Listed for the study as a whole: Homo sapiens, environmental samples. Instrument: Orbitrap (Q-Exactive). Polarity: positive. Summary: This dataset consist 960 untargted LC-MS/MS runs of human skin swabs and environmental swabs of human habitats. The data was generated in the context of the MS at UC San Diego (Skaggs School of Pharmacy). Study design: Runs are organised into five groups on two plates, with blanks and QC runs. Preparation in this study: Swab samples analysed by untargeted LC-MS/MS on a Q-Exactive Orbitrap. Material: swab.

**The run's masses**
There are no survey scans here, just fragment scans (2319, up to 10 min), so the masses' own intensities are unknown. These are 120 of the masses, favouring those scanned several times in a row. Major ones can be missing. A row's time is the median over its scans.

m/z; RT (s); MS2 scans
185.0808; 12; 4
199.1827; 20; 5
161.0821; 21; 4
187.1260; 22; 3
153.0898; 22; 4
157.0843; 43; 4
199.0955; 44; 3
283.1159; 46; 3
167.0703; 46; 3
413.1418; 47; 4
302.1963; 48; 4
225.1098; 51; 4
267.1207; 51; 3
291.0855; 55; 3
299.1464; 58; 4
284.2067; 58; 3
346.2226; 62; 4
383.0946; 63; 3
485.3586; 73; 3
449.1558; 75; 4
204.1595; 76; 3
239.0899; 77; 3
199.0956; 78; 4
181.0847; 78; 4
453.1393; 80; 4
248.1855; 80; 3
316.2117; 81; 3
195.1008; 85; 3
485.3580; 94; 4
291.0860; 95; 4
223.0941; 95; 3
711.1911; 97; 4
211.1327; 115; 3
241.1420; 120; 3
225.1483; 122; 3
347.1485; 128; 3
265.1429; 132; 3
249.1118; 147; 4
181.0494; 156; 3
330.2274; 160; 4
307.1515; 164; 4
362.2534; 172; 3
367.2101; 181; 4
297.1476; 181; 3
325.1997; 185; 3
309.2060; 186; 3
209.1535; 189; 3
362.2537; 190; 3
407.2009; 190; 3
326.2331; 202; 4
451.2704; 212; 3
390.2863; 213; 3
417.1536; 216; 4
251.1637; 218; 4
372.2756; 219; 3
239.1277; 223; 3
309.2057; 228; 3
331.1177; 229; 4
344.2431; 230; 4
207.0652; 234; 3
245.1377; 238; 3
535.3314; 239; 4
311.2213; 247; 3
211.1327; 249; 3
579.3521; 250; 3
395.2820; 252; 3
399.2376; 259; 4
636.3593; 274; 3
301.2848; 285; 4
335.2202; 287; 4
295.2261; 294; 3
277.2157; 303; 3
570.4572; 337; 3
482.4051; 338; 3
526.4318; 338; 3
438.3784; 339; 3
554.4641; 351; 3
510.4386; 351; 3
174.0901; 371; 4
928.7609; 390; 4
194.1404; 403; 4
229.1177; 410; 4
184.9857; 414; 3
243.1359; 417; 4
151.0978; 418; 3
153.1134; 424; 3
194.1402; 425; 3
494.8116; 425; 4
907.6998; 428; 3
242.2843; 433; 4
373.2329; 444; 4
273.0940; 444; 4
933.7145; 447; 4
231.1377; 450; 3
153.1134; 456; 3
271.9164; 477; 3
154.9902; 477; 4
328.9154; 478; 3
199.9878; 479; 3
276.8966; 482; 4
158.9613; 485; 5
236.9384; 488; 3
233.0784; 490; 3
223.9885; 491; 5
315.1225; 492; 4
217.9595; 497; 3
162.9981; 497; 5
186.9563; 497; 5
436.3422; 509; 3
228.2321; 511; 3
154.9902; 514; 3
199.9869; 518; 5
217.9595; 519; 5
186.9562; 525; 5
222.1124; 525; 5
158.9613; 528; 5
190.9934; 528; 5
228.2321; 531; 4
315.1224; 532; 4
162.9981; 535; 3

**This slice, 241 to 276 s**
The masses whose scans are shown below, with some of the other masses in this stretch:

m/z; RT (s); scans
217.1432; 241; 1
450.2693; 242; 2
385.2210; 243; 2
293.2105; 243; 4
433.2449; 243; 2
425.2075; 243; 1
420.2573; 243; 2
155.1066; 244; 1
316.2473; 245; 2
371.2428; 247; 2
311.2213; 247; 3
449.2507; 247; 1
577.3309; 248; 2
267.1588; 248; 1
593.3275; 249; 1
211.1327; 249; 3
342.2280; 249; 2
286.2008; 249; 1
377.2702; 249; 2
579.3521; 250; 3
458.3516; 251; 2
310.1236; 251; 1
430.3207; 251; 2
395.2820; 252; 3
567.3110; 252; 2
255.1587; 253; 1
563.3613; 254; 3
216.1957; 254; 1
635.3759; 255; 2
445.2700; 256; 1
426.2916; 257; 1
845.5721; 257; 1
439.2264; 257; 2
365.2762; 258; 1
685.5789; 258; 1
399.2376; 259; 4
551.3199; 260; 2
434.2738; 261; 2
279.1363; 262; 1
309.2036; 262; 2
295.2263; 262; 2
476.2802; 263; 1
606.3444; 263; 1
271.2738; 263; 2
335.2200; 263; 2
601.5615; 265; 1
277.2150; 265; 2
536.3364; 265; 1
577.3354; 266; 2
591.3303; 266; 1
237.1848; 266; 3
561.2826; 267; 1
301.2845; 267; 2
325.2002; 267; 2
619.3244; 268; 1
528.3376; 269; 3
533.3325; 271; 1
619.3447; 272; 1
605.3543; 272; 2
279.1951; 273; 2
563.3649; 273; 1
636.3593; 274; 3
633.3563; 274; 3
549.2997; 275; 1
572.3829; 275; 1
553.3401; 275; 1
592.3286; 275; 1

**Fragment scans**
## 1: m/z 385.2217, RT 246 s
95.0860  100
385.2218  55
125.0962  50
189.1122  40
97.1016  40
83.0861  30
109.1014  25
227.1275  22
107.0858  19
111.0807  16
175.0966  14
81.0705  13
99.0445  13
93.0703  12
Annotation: Ion formula probably C20H33O7+. This ion alone may not settle the call.
Fragment ions:
m/z 81.0705 C6H9+
m/z 83.0861 C6H11+
m/z 93.0703 C7H9+
m/z 95.0860 C7H11+
m/z 97.1016 C7H13+
m/z 99.0445 C5H7O2+
m/z 107.0858 C8H11+
m/z 109.1014 C8H13+
m/z 111.0807 C7H11O+
m/z 175.0966 C8H15O4+
m/z 189.1122 C9H17O4+
m/z 227.1275 C12H19O4+
m/z 385.2218 precursor

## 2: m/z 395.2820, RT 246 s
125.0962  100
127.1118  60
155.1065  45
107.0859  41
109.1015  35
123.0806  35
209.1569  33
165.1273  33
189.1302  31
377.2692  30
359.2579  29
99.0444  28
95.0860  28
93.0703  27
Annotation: Small ions: 165.1273 C11H17O+, 155.1065 C9H15O2+, 127.1118 C8H15O+, 109.1015 C8H13+, 107.0859 C8H11+, 99.0444 C5H7O2+, 95.0860 C7H11+, 93.0703 C7H9+. Ranked ion formulas (unconfirmed): C20H43O5S+ 0.15; C22H40N2O2P+ 0.11.

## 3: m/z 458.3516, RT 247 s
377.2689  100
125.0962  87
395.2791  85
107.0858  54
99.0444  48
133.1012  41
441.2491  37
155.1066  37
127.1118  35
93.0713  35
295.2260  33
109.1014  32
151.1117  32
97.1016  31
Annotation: Small ions: 155.1066 C9H15O2+, 151.1117 C10H15O+, 133.1012 C10H13+, 127.1118 C8H15O+, 109.1014 C8H13+, 107.0858 C8H11+, 99.0444 C5H7O2+, 97.1016 C7H13+.

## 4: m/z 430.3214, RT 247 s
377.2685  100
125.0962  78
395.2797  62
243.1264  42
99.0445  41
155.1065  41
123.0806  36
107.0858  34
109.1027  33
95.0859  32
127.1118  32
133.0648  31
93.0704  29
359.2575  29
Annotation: Small ions: 155.1065 C9H15O2+, 127.1118 C8H15O+, 107.0858 C8H11+, 99.0445 C5H7O2+, 95.0859 C7H11+, 93.0704 C7H9+.

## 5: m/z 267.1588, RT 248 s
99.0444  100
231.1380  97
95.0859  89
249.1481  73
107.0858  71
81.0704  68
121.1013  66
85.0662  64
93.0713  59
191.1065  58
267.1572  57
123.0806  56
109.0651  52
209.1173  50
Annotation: Mass differences fit H2O to 249.1481, 2 H2O to 231.1380. Ranked ion formulas (unconfirmed): C15H23O4+ 0.90. Assuming C15H23O4+: assigned product ions: 249.1481 C15H21O3+, 231.1380 C15H19O2+, 209.1173 C12H17O3+, 191.1065 C12H15O2+, 109.0651 C7H9O+, 107.0858 C8H11+, 99.0444 C5H7O2+, 95.0859 C7H11+, 81.0704 C6H9+. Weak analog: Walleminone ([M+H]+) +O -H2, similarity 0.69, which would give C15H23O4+.

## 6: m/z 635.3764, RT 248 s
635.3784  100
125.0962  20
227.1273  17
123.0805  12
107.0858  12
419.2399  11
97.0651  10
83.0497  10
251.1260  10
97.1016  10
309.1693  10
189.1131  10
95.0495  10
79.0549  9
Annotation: Ion formula probably C35H55O10+. This scan alone may not settle the call.
Fragment ions:
m/z 79.0549 C6H7+
m/z 83.0497 C5H7O+
m/z 95.0495 C6H7O+
m/z 97.0651 C6H9O+
m/z 97.1016 C7H13+
m/z 107.0858 C8H11+
m/z 189.1131 C9H17O4+
m/z 227.1273 C12H19O4+
m/z 309.1693 C17H25O5+
m/z 635.3784 precursor

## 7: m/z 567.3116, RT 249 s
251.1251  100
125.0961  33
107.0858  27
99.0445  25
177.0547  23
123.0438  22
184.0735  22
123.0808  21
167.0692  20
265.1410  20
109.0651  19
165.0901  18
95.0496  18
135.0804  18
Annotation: Ion formula probably C28H48NaO10+. The call may need more than this one scan.
Fragment ions:
m/z 95.0496 C6H7O+
m/z 99.0445 C5H7O2+
m/z 107.0858 C8H11+
m/z 109.0651 C7H9O+
m/z 123.0438 C7H7O2+
m/z 165.0901 C10H13O2+
m/z 177.0547 C10H9O3+
m/z 251.1251 C12H20NaO4+
m/z 265.1410 C13H22NaO4+

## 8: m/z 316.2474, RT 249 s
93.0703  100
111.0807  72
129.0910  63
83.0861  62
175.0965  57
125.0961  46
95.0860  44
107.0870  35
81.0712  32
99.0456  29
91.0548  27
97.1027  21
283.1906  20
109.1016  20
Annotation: Ion formula probably C17H34NO4+.

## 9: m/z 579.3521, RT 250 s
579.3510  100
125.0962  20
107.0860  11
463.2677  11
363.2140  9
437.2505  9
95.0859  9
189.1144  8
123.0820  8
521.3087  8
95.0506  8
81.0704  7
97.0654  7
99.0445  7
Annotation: Ion formula probably C32H51O9+. This scan alone may not settle the call.

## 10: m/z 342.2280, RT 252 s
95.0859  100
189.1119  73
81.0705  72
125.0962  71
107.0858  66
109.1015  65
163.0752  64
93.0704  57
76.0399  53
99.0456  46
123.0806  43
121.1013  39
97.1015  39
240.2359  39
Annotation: Ion formula probably C18H32NO5+.
Fragment ions:
m/z 76.0399 C2H6NO2+
m/z 81.0705 C6H9+
m/z 93.0704 C7H9+
m/z 95.0859 C7H11+
m/z 97.1015 C7H13+
m/z 107.0858 C8H11+
m/z 109.1015 C8H13+
m/z 163.0752 C10H11O2+
m/z 189.1119 C9H17O4+

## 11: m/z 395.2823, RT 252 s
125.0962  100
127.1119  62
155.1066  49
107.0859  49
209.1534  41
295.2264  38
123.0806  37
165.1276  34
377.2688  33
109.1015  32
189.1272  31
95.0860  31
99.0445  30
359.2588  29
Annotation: Small ions: 165.1276 C11H17O+, 155.1066 C9H15O2+, 127.1119 C8H15O+, 109.1015 C8H13+, 107.0859 C8H11+, 99.0445 C5H7O2+, 95.0860 C7H11+. Ranked ion formulas (unconfirmed): C20H43O5S+ 0.19; C22H40N2O2P+ 0.11.

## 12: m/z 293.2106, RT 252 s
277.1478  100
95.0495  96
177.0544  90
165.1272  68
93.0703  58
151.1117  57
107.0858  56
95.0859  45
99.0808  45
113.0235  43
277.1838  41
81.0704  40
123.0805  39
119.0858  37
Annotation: Small ions: 165.1272 C11H17O+, 151.1117 C10H15O+, 119.0858 C9H11+, 113.0235 C5H5O3+, 107.0858 C8H11+, 99.0808 C6H11O+, 95.0859 C7H11+, 95.0495 C6H7O+, 93.0703 C7H9+, 81.0704 C6H9+.

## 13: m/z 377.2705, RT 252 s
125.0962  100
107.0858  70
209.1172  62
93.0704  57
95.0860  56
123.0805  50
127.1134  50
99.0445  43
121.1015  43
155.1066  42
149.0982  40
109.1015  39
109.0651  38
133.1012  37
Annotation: Small ions: 155.1066 C9H15O2+, 133.1012 C10H13+, 109.1015 C8H13+, 109.0651 C7H9O+, 107.0858 C8H11+, 99.0445 C5H7O2+, 95.0860 C7H11+, 93.0704 C7H9+.

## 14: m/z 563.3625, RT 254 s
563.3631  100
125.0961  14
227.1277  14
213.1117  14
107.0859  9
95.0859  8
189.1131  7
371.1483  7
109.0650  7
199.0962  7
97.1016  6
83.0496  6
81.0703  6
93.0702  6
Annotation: Small ions: 109.0650 C7H9O+, 107.0859 C8H11+, 97.1016 C7H13+, 95.0859 C7H11+, 93.0702 C7H9+, 83.0496 C5H7O+, 81.0703 C6H9+. Ranked ion formulas (unconfirmed): C30H51N4O4S+ 0.11.

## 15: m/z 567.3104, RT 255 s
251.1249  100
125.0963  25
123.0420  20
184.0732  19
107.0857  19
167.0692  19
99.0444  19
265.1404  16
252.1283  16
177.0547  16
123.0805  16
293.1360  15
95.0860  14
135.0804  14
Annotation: Small ions: 107.0857 C8H11+, 99.0444 C5H7O2+, 95.0860 C7H11+.

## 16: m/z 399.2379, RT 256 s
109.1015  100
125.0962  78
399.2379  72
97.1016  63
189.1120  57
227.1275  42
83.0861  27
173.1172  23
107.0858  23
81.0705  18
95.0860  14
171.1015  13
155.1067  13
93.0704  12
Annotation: Ion C21H35O7+, likely [M+H]+ of C21H34O7; structure open.
Fragment ions:
m/z 81.0705 C6H9+
m/z 83.0861 C6H11+
m/z 93.0704 C7H9+
m/z 95.0860 C7H11+
m/z 97.1016 C7H13+
m/z 107.0858 C8H11+
m/z 109.1015 C8H13+
m/z 155.1067 C9H15O2+
m/z 171.1015 C9H15O3+
m/z 173.1172 C9H17O3+
m/z 189.1120 C9H17O4+
m/z 227.1275 C12H19O4+
m/z 399.2379 precursor

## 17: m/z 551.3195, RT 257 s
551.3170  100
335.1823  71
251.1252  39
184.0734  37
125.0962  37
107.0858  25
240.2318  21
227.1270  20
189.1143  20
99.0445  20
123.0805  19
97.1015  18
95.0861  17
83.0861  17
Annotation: Small ions: 107.0858 C8H11+, 99.0445 C5H7O2+, 97.1015 C7H13+, 95.0861 C7H11+, 83.0861 C6H11+.

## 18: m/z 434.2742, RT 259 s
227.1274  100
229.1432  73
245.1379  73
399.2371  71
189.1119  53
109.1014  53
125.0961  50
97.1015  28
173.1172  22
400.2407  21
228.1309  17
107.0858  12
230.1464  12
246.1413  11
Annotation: Ion C21H40NO8+, likely [M+NH4]+ of C21H36O8; structure open.
Fragment ions:
m/z 97.1015 C7H13+
m/z 107.0858 C8H11+
m/z 109.1014 C8H13+
m/z 173.1172 C9H17O3+
m/z 189.1119 C9H17O4+
m/z 227.1274 C12H19O4+
m/z 229.1432 C12H21O4+
m/z 245.1379 C12H21O5+
m/z 399.2371 C21H35O7+ loss of H2O + NH3

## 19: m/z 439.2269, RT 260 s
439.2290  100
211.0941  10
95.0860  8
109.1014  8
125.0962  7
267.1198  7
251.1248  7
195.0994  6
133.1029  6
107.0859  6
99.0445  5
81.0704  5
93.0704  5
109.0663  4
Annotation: Small ions: 109.1014 C8H13+, 107.0859 C8H11+, 99.0445 C5H7O2+, 95.0860 C7H11+, 93.0704 C7H9+, 81.0704 C6H9+.

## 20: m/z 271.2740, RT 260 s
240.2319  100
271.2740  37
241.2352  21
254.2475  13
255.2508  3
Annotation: Tentatively N-[3-(methylamino)propyl]dodecanamide, CCCCCCCCCCCC(=O)NCCCNC or a related isomer (C16H34N2O, [M+H]+).
Fragment ions:
m/z 240.2319 C15H30NO+ loss of CH5N
m/z 254.2475 C16H32NO+ loss of NH3
m/z 271.2740 precursor

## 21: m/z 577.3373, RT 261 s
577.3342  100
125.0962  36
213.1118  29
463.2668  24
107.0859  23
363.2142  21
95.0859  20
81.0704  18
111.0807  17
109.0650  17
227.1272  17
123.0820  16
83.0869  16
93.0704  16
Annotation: Small ions: 111.0807 C7H11O+, 109.0650 C7H9O+, 107.0859 C8H11+, 95.0859 C7H11+, 93.0704 C7H9+, 81.0704 C6H9+.

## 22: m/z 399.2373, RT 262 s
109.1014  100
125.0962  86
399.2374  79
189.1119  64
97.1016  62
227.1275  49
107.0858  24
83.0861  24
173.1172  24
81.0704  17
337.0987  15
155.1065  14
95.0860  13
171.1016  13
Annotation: Comes out with scan 18, and the two masses fit one molecule, C21H36O8, as [M+NH4]+ there and [M+H-H2O]+ here. So this ion is probably C21H35O7+.
Fragment ions:
m/z 81.0704 C6H9+
m/z 83.0861 C6H11+
m/z 95.0860 C7H11+
m/z 97.1016 C7H13+
m/z 107.0858 C8H11+
m/z 109.1014 C8H13+
m/z 155.1065 C9H15O2+
m/z 171.1016 C9H15O3+
m/z 173.1172 C9H17O3+
m/z 189.1119 C9H17O4+
m/z 227.1275 C12H19O4+
m/z 399.2374 precursor

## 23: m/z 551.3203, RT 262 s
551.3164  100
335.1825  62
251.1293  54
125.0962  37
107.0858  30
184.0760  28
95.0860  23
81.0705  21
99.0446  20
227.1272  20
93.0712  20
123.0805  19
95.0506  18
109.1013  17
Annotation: Small ions: 109.1013 C8H13+, 107.0858 C8H11+, 99.0446 C5H7O2+, 95.0860 C7H11+, 81.0705 C6H9+.

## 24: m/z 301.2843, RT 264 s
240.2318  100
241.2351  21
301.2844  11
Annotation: [M+H]+ of C17H36N2O2; probably lauramidopropyl dimethylamine oxide, CCCCCCCCCCCC(=O)NCCC[N+](C)(C)[O-] or a near isomer. Class: Fatty Acyls.
Fragment ions:
m/z 240.2318 C15H30NO+ loss of C2H7NO
m/z 301.2844 precursor

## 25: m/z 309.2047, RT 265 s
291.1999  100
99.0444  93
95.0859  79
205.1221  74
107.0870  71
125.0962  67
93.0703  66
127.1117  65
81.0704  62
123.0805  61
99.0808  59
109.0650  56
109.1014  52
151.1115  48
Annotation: Small ions: 151.1115 C10H15O+, 127.1117 C8H15O+, 109.1014 C8H13+, 109.0650 C7H9O+, 99.0808 C6H11O+, 99.0444 C5H7O2+, 95.0859 C7H11+, 93.0703 C7H9+, 81.0704 C6H9+.

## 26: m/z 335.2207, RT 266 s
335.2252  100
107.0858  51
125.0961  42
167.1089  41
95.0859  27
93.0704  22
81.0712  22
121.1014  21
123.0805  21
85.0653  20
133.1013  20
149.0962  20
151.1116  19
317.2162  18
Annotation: Small ions: 151.1116 C10H15O+, 149.0962 C10H13O+, 133.1013 C10H13+, 107.0858 C8H11+, 95.0859 C7H11+, 93.0704 C7H9+, 85.0653 C5H9O+.

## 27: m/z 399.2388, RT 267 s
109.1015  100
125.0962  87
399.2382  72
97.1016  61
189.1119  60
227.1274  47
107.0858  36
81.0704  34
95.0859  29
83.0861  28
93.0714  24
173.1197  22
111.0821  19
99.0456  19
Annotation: Comes out with scan 18, and the two masses fit one molecule, C21H36O8, as [M+NH4]+ there and [M+H-H2O]+ here. The ion is then C21H35O7+.
Fragment ions:
m/z 81.0704 C6H9+
m/z 83.0861 C6H11+
m/z 95.0859 C7H11+
m/z 97.1016 C7H13+
m/z 107.0858 C8H11+
m/z 109.1015 C8H13+
m/z 189.1119 C9H17O4+
m/z 227.1274 C12H19O4+
m/z 399.2382 precursor

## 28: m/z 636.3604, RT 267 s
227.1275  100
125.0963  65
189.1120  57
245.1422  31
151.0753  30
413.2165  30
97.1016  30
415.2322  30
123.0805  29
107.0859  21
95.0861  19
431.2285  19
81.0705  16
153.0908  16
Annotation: Ion formula probably C30H54NO13+.
Fragment ions:
m/z 81.0705 C6H9+
m/z 95.0861 C7H11+
m/z 97.1016 C7H13+
m/z 107.0859 C8H11+
m/z 151.0753 C9H11O2+
m/z 153.0908 C9H13O2+
m/z 189.1120 C9H17O4+
m/z 227.1275 C12H19O4+
m/z 245.1422 C15H19NO2+•
m/z 413.2165 C21H33O8+
m/z 415.2322 C21H35O8+
m/z 431.2285 C21H35O9+

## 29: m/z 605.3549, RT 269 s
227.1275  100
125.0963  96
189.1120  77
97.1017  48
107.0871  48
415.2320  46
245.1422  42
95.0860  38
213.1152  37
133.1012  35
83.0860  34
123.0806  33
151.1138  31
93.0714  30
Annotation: Ion C30H53O12+, likely [M+H]+ of C30H52O12; structure open.
Fragment ions:
m/z 83.0860 C6H11+
m/z 95.0860 C7H11+
m/z 97.1017 C7H13+
m/z 133.1012 C10H13+
m/z 189.1120 C9H17O4+
m/z 227.1275 C12H19O4+
m/z 415.2320 C21H35O8+

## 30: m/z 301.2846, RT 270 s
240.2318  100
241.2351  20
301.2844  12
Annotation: [M+H]+ of C17H36N2O2; probably lauramidopropyl dimethylamine oxide, CCCCCCCCCCCC(=O)NCCC[N+](C)(C)[O-] or a near isomer.
Fragment ions:
m/z 240.2318 C15H30NO+ loss of C2H7NO
m/z 301.2844 precursor

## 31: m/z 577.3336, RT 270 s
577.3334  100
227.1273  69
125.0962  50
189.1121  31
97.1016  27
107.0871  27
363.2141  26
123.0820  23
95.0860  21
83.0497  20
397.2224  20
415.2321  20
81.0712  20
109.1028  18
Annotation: Ion formula probably C30H50NaO9+. This ion alone may not settle the call.
Fragment ions:
m/z 83.0497 C5H7O+
m/z 95.0860 C7H11+
m/z 97.1016 C7H13+
m/z 189.1121 C9H17O4+
m/z 227.1273 C12H19O4+
m/z 363.2141 C19H32NaO5+
m/z 397.2224 C21H33O7+
m/z 577.3334 precursor

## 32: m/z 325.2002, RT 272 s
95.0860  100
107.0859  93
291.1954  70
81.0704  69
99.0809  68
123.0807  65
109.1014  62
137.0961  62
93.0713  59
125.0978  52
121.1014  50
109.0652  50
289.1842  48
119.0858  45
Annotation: A weak lead: FA 18:4;O3, C18H28O5, [M+H]+.
Fragment ions:
m/z 81.0704 C6H9+
m/z 95.0860 C7H11+
m/z 99.0809 C6H11O+
m/z 107.0859 C8H11+
m/z 109.0652 C7H9O+
m/z 109.1014 C8H13+
m/z 119.0858 C9H11+
m/z 137.0961 C9H13O+

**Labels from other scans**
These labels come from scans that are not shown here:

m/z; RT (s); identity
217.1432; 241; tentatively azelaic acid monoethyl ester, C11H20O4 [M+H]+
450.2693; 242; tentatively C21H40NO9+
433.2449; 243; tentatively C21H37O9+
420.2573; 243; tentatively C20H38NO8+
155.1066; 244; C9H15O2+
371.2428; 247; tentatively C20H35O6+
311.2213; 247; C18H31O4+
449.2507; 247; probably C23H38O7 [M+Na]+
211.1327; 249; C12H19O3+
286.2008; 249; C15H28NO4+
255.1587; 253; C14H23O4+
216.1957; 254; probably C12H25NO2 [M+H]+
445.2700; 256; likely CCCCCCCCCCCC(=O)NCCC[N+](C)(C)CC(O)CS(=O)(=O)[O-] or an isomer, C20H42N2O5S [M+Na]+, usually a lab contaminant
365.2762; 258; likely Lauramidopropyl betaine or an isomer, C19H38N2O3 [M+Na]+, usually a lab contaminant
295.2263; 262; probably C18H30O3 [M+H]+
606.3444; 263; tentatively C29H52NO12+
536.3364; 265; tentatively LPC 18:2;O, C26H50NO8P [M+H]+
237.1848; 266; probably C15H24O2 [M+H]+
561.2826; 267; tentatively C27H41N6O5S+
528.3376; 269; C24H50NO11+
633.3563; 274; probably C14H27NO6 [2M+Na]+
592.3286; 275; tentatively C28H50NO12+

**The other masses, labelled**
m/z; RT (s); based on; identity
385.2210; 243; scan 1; tentatively C20H33O7+
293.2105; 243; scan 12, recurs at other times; unlabelled (perhaps background, or a peak's tail)
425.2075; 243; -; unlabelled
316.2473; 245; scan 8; tentatively C17H34NO4+
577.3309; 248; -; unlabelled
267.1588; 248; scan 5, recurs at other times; unlabelled (perhaps background, or a peak's tail)
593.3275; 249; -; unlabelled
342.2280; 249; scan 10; tentatively C18H32NO5+
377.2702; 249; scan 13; unlabelled
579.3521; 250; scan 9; tentatively C32H51O9+
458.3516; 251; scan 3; unlabelled
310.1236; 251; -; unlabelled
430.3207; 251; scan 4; unlabelled
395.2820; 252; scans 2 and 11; unlabelled
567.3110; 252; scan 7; tentatively C28H48NaO10+
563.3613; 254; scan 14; unlabelled
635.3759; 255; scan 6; tentatively C35H55O10+
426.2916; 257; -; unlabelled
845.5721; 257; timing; probably [2M+H]+ of the molecule that gives 445.2700 (C20H42N2O5S), usually a lab contaminant
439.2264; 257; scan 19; unlabelled
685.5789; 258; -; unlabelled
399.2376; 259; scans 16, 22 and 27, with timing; probably [M+H-H2O]+ of the molecule that gives 434.2738 (C21H36O8)
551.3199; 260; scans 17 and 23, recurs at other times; unlabelled (perhaps background, or a peak's tail)
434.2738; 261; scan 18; probably C21H36O8 [M+NH4]+
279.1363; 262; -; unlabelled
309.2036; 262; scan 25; unlabelled
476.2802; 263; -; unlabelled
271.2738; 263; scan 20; tentatively N-[3-(methylamino)propyl]dodecanamide or an isomer, C16H34N2O [M+H]+, usually a lab contaminant
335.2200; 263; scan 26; unlabelled
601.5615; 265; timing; probably [2M+H]+ of the molecule that gives 301.2845 (likely lauramidopropyl dimethylamine oxide or an isomer), usually a lab contaminant
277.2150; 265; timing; probably [M+H-H2O]+ of the molecule that gives 295.2263 (C18H30O3)
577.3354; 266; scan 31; tentatively C30H50NaO9+
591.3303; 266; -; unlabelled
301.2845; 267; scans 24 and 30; likely lauramidopropyl dimethylamine oxide or an isomer, C17H36N2O2 [M+H]+, usually a lab contaminant
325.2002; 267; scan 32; tentatively FA 18:4;O3, C18H28O5 [M+H]+
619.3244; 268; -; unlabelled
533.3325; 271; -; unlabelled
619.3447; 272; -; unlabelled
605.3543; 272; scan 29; probably C30H52O12 [M+H]+
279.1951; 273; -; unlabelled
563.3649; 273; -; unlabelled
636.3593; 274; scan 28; tentatively C30H54NO13+
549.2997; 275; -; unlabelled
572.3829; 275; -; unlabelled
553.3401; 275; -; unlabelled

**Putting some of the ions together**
- At 256 s, 2 masses probably come from one molecule, likely CCCCCCCCCCCC(=O)NCCC[N+](C)(C)CC(O)CS(=O)(=O)[O-] or an isomer (C20H42N2O5S), usually a lab contaminant: 445.2700 [M+Na]+ and 845.5721 [2M+H]+.
- At 261 s, 2 masses probably come from one molecule, C21H36O8: 434.2738 [M+NH4]+ and 399.2376 [M+H-H2O]+.
- At 262 s, 2 masses probably come from one molecule, C18H30O3: 295.2263 [M+H]+ and 277.2150 [M+H-H2O]+.
- At 267 s, 2 masses probably come from one molecule, likely lauramidopropyl dimethylamine oxide or an isomer (C17H36N2O2), usually a lab contaminant: 301.2845 [M+H]+ and 601.5615 [2M+H]+.